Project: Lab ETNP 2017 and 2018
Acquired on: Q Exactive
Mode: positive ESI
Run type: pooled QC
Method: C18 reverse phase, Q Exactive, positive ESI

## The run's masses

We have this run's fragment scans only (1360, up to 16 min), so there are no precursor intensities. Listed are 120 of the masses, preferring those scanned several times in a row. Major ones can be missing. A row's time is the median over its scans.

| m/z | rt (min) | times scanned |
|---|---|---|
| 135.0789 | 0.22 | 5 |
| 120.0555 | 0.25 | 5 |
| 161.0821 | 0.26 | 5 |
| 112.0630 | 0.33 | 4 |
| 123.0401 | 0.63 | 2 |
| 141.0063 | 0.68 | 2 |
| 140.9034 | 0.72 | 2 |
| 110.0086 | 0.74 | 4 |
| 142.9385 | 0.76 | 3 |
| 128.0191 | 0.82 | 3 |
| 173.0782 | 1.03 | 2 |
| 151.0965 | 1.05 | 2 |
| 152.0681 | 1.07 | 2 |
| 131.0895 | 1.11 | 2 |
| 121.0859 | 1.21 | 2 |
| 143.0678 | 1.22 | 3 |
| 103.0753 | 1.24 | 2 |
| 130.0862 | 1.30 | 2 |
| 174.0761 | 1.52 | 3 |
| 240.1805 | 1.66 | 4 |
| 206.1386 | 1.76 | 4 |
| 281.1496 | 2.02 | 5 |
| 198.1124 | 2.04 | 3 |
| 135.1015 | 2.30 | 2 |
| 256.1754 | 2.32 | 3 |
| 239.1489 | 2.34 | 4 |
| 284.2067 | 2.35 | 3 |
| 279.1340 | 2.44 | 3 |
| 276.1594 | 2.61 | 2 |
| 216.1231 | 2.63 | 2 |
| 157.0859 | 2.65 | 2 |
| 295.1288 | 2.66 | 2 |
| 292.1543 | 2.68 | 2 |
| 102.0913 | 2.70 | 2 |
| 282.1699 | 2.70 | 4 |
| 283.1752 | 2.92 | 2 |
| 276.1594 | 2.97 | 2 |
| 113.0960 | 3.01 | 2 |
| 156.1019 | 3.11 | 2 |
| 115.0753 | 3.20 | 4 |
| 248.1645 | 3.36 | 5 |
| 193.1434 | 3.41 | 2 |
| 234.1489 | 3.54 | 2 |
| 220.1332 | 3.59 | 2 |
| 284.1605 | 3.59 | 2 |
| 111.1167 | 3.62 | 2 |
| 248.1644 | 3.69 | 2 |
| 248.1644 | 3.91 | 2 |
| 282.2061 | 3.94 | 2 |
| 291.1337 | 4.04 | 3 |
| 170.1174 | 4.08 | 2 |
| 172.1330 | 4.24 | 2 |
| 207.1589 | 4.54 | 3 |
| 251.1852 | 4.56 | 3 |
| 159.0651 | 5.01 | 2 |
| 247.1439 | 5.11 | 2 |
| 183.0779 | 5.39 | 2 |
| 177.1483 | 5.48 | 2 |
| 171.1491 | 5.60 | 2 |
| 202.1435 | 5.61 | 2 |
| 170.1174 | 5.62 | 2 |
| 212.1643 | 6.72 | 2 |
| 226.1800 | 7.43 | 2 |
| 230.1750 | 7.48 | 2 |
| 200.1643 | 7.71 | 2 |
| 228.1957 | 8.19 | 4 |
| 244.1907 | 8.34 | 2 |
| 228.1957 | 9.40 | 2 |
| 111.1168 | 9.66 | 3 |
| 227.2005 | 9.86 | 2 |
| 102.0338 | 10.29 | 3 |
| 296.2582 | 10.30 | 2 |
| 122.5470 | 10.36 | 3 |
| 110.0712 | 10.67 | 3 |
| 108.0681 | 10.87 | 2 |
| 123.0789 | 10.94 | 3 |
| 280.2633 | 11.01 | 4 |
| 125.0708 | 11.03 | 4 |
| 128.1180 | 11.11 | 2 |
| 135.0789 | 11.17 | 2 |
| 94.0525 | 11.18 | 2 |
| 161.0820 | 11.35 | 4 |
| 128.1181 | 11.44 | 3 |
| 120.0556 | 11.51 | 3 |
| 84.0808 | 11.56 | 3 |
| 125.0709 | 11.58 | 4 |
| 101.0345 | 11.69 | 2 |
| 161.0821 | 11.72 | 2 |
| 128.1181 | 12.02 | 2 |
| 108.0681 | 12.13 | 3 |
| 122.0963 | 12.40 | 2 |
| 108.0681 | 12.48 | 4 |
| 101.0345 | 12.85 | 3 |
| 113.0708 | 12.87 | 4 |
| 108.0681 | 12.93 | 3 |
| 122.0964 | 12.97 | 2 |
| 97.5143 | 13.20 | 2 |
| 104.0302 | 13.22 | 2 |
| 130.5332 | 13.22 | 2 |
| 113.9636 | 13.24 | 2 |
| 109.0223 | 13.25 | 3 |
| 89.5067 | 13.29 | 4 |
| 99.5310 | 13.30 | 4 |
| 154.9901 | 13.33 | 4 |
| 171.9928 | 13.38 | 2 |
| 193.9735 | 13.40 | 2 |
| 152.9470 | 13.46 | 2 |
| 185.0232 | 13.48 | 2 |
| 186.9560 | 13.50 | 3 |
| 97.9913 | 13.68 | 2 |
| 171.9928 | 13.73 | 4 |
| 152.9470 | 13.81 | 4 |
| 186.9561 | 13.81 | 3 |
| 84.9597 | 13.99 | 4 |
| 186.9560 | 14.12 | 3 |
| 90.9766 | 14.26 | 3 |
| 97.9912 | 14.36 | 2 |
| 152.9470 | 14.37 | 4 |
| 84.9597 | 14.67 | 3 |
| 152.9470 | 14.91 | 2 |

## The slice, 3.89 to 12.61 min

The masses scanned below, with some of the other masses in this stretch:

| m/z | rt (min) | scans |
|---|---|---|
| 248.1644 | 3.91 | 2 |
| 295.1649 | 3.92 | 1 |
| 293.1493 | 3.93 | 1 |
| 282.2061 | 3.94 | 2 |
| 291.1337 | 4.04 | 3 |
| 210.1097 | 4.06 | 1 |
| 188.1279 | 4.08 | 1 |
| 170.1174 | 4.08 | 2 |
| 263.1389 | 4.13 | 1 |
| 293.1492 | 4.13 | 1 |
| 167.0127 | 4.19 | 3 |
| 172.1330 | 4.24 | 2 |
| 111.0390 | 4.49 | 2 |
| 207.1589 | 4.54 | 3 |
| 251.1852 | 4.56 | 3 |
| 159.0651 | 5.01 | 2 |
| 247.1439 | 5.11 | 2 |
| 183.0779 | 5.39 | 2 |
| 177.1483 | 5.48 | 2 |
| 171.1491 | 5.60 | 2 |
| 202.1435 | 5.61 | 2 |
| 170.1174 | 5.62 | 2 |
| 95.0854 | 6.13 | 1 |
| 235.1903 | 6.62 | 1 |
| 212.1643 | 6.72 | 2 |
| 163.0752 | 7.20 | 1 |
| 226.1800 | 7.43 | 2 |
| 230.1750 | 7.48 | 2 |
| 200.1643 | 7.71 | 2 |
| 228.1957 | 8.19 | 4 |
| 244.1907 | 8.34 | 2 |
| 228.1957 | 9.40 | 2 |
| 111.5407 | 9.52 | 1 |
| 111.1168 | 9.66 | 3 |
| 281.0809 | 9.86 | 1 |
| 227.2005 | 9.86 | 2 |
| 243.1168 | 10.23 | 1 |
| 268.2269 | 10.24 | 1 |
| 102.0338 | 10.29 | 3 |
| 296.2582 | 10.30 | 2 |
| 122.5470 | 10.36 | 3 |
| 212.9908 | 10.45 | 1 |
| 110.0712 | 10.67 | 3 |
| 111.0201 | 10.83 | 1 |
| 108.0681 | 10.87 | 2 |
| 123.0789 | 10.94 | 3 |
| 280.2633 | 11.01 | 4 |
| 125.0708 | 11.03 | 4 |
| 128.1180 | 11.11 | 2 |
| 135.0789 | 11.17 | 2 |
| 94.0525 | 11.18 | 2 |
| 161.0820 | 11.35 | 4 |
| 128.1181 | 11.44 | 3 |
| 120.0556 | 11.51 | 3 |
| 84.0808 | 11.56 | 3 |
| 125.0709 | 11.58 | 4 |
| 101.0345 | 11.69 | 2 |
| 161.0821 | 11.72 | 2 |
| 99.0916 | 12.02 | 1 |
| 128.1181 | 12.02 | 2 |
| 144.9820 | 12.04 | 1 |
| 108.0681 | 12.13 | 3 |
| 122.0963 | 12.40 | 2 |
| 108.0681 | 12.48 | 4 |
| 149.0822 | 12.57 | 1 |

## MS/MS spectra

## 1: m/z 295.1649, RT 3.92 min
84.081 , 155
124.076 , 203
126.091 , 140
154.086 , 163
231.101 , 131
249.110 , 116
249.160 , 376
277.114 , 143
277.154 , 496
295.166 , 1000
Ion C15H23N2O4+, likely [M+H]+ of C15H22N2O4; structure open. Estimated probability 0.89. Class: Carboxylic acids and derivatives. A better scan would help confirm this.
Fragment ions: 295.166 C15H23N2O4+ precursor; 277.154 C15H21N2O3+; 249.160 C14H21N2O2+; 231.101 C14H15O3+; 154.086 C8H12NO2+; 126.091 C7H12NO+; 124.076 C7H10NO+; 84.081 C5H10N+
Possible structures for C15H22N2O4 [M+H]+ (probability): H-Tyr-Leu-OH, CC(C)CC(NC(=O)C(N)Cc1ccc(O)cc1)C(=O)O: 0.07; H-Tyr-Ile-OH, CCC(C)C(NC(=O)C(N)Cc1ccc(O)cc1)C(=O)O: 0.04; not listed: 0.89

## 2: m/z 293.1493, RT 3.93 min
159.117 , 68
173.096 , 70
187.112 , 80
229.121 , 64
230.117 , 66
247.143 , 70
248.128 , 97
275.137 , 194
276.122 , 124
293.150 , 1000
Ion C15H21N2O4+, likely [M+H]+ of C15H20N2O4; structure open. Estimated probability 0.81.
Fragment ions: 293.150 C15H21N2O4+ precursor; 276.122 C15H18NO4+; 248.128 C14H18NO3+; 230.117 C14H16NO2+; 187.112 C13H15O+; 173.096 C12H13O+; 159.117 C12H15+
Possible structures for C15H20N2O4 [M+H]+ (probability): Bripiodionen, CC(C)C1OC(=C2C(=O)C(CC(N)=O)N=C2O)C=CC1C: 0.25; Epiderstatin, CC1CC(C)C(O)=NC1=CC(=O)CC1CC(=O)N=C(O)C1: 0.15; not listed: 0.60

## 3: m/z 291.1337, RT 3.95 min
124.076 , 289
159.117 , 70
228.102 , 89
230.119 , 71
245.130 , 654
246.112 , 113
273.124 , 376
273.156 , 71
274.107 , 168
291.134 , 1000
Composition C15H19N2O4+; not identified further. Estimated probability 0.99.
Fragment ions: 291.134 C15H19N2O4+ precursor; 274.107 C15H16NO4+; 273.124 C15H17N2O3+; 246.112 C14H16NO3+; 230.119 C14H16NO2+; 228.102 C14H14NO2+; 159.117 C12H15+; 124.076 C7H10NO+

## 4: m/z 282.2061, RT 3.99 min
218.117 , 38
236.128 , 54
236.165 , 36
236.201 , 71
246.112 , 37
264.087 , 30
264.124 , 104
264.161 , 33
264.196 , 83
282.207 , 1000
Ion formula probably C16H28NO3+.

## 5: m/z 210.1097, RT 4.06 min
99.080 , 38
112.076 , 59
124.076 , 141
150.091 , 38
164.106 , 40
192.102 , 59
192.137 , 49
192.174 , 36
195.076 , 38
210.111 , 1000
Ion formula probably C9H17NNaO3+. Estimated probability 0.52.
Fragment ions: 210.111 C9H17NNaO3+ precursor; 150.091 C9H12NO+; 124.076 C7H10NO+; 112.076 C6H10NO+; 99.080 C6H11O+

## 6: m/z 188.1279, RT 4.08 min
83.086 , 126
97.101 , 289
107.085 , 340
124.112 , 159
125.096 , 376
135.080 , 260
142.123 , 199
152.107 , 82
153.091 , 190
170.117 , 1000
Tentatively 9-amino-9-oxononanoic acid, NC(=O)CCCCCCCC(=O)O (C9H17NO3, [M+H]+). Estimated probability 0.53. Class: Fatty Acyls.
Fragment ions: 170.117 C9H16NO2+; 153.091 C9H13O2+; 152.107 C9H14NO+; 142.123 C8H16NO+; 135.080 C9H11O+; 125.096 C8H13O+; 124.112 C8H14N+; 107.085 C8H11+; 97.101 C7H13+; 83.086 C6H11+
Possible structures for C9H17NO3 [M+H]+ (probability): 9-amino-9-oxononanoic acid, NC(=O)CCCCCCCC(=O)O: 0.53; 8-amino-7-oxononanoic acid, CC(N)C(=O)CCCCCC(=O)O: 0.07; 8-amino-2-methyl-8-oxooctanoic acid, CC(CCCCCC(N)=O)C(=O)O: 0.05; not listed: 0.35

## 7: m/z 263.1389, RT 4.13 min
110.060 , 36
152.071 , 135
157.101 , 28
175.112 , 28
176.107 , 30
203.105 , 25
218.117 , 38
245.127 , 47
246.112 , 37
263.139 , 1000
Composition C14H19N2O3+; not identified further. A better scan would help confirm this. Estimated probability 0.94.
Fragment ions: 263.139 C14H19N2O3+ precursor; 246.112 C14H16NO3+; 218.117 C13H16NO2+; 176.107 C11H14NO+; 175.112 C12H15O+; 157.101 C12H13+; 152.071 C8H10NO2+; 110.060 C6H8NO+

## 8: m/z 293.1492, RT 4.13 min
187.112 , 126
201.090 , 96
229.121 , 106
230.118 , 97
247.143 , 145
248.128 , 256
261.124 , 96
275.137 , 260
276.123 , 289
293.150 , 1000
Ion C15H21N2O4+, likely [M+H]+ of C15H20N2O4; structure open. Estimated probability 0.72.
Fragment ions: 293.150 C15H21N2O4+ precursor; 276.123 C15H18NO4+; 261.124 C14H17N2O3+; 248.128 C14H18NO3+; 230.118 C14H16NO2+; 201.090 C13H13O2+; 187.112 C13H15O+
Possible structures for C15H20N2O4 [M+H]+ (probability): Bripiodionen, CC(C)C1OC(=C2C(=O)C(CC(N)=O)N=C2O)C=CC1C: 0.06; Epiderstatin, CC1CC(C)C(O)=NC1=CC(=O)CC1CC(=O)N=C(O)C1: 0.05; not listed: 0.89

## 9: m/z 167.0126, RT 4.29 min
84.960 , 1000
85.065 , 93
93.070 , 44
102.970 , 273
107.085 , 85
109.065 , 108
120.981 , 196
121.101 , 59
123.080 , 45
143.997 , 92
Reads as inorganic or metal-containing ion. Estimated probability 0.80.

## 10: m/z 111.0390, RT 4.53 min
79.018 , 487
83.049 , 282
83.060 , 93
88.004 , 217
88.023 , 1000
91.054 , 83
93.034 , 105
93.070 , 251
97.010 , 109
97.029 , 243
Formula: undetermined. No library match.

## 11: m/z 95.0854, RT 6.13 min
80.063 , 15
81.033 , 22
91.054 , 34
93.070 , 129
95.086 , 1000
Composition C7H11+; not identified further.

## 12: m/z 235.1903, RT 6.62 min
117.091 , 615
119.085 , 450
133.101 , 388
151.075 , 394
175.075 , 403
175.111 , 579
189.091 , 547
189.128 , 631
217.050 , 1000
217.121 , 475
Fragments with one fitting formula: 117.091 C6H13O2+. Formula: undetermined. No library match.

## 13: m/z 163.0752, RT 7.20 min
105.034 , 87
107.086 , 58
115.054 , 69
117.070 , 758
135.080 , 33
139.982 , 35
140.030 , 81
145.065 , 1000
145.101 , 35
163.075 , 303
Ion C10H11O2+, likely [M+H]+ of C10H10O2; structure open. Estimated probability 0.78.
Fragment ions: 163.075 C10H11O2+ precursor; 145.065 C10H9O+; 117.070 C9H9+; 115.054 C9H7+; 107.086 C8H11+; 105.034 C7H5O+
Possible structures for C10H10O2 [M+H]+ (probability): Benzoylacetone, CC(=O)CC(=O)c1ccccc1: 0.06; 4-oxo-4-phenylbutanal, O=CCCC(=O)c1ccccc1: 0.03; Allyl benzoate, C=CCOC(=O)c1ccccc1: 0.03; not listed: 0.88

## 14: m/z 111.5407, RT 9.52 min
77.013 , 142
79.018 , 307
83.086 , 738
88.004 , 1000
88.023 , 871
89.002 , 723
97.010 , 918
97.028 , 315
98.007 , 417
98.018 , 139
Formula: undetermined. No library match.

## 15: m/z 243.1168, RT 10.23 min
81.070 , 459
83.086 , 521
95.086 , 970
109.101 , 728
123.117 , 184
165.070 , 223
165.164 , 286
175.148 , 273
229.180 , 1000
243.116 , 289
Composition C19H15+; not identified further. A better scan would help confirm this.

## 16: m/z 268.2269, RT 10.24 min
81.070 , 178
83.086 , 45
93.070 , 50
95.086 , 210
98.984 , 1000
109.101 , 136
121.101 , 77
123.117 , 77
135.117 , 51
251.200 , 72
Ion formula probably C16H30NO2+. Some main peaks are unassigned, so the spectrum may be mixed.

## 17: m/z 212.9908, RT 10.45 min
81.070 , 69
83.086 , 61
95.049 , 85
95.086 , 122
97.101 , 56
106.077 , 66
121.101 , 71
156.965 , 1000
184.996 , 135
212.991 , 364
Ion formula probably C9H10BrO+. Estimated probability 0.59.
Fragment ions: 212.991 C9H10BrO+ precursor; 184.996 C8H10Br+; 156.965 C6H6Br+; 95.049 C6H7O+; 81.070 C6H9+

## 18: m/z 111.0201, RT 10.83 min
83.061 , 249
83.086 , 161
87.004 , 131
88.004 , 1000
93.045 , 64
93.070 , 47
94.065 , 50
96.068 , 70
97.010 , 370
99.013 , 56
Formula: undetermined. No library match.

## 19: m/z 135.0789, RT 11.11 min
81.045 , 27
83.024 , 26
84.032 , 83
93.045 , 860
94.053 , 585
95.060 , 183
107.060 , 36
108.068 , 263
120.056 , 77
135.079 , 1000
Mass differences fit HCN to 108.068. Fragments with one fitting formula: 120.056 C6H6N3+, 95.060 C5H7N2+, 93.045 C5H5N2+. Formula: undetermined. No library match.

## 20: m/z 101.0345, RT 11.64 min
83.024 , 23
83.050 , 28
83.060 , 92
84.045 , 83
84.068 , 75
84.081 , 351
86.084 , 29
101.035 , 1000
Ion C3H5N2O2+, likely [M+H]+ of C3H4N2O2; structure open.

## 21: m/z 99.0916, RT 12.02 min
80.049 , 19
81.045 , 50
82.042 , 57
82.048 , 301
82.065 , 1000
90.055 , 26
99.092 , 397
Ion C5H11N2+, likely [M+H]+ of C5H10N2; structure open. Estimated probability 0.71.
Fragment ions: 99.092 C5H11N2+ precursor; 82.065 C5H8N+

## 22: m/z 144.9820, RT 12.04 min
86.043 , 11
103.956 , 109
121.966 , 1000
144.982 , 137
Reads as inorganic or metal-containing ion. A better scan would help confirm this. Estimated probability 0.75.

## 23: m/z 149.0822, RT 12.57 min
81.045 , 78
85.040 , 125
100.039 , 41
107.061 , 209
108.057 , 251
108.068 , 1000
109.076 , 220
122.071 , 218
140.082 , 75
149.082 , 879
Ion C7H9N4+, likely [M+H]+ of C7H8N4; structure open. Estimated probability 0.85.
Fragment ions: 149.082 C7H9N4+ precursor; 122.071 C6H8N3+; 109.076 C6H9N2+; 108.068 C6H8N2+•; 107.061 C6H7N2+; 81.045 C4H5N2+

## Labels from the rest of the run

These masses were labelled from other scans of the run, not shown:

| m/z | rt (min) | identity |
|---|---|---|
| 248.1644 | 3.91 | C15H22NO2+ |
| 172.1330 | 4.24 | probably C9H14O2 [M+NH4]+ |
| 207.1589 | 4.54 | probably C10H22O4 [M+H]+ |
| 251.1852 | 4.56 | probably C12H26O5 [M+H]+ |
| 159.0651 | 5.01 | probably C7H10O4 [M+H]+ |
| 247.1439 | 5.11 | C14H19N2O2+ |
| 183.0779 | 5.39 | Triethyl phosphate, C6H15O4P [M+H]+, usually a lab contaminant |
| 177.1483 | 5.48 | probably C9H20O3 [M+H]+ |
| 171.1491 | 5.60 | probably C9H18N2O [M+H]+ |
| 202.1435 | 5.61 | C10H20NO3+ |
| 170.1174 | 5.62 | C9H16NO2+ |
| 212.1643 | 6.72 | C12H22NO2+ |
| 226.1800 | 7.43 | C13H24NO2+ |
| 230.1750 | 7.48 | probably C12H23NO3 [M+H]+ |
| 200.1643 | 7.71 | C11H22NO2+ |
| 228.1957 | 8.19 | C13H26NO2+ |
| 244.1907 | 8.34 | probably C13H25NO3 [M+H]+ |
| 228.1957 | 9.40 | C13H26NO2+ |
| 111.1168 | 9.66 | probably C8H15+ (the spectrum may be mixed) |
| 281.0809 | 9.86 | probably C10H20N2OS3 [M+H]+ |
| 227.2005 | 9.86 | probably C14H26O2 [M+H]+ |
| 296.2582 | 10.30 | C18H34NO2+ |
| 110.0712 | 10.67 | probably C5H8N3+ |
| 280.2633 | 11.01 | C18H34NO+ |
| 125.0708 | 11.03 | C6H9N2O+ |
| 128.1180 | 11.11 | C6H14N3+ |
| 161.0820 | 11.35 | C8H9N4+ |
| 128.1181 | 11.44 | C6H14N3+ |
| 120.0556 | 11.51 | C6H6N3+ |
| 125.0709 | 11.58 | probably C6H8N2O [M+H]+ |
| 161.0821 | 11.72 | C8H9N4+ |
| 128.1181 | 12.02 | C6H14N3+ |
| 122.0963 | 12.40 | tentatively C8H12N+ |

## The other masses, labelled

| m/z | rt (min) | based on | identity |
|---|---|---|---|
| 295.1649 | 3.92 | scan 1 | probably C15H22N2O4 [M+H]+ |
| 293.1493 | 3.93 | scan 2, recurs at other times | probably C15H20N2O4 [M+H]+ (perhaps background, or a peak's tail) |
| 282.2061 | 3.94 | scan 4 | tentatively C16H28NO3+ |
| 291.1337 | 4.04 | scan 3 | C15H19N2O4+ |
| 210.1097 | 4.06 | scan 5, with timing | probably [M+Na]+ of the molecule that gives 188.1279 (tentatively 9-amino-9-oxononanoic acid) |
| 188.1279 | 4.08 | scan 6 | tentatively 9-amino-9-oxononanoic acid, C9H17NO3 [M+H]+ |
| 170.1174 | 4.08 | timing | probably [M+H-H2O]+ of the molecule that gives 188.1279 (tentatively 9-amino-9-oxononanoic acid) |
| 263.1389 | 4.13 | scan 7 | probably C14H19N2O3+ |
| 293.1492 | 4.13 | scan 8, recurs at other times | probably C15H20N2O4 [M+H]+ (perhaps background, or a peak's tail) |
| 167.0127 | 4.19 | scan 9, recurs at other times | probably an inorganic or metal-containing ion (perhaps background, or a peak's tail) |
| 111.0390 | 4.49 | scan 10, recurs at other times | unassigned (perhaps background, or a peak's tail) |
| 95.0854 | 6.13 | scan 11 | probably C7H11+ |
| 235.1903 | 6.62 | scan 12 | unassigned |
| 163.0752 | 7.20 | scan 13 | probably C10H10O2 [M+H]+ |
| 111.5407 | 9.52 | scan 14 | unassigned |
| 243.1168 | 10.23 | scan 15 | probably C19H15+ |
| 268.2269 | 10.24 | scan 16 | tentatively C16H30NO2+ (the spectrum may be mixed) |
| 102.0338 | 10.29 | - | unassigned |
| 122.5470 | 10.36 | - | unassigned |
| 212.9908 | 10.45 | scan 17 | tentatively C9H10BrO+ |
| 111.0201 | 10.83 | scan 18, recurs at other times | unassigned (perhaps background, or a peak's tail) |
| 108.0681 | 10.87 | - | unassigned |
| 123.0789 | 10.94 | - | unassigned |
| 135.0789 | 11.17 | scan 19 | unassigned |
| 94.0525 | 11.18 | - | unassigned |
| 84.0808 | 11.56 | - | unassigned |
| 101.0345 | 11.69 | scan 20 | probably C3H4N2O2 [M+H]+ |
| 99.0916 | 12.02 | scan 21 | probably C5H10N2 [M+H]+ |
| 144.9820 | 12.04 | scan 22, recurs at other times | probably an inorganic or metal-containing ion (perhaps background, or a peak's tail) |
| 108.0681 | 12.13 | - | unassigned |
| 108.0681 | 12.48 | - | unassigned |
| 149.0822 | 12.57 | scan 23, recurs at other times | probably C7H8N4 [M+H]+ (perhaps background, or a peak's tail) |

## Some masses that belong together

- At 4.08 min, 3 masses probably come from one molecule, tentatively 9-amino-9-oxononanoic acid (C9H17NO3): 188.1279 [M+H]+, 210.1097 [M+Na]+ and 170.1174 [M+H-H2O]+.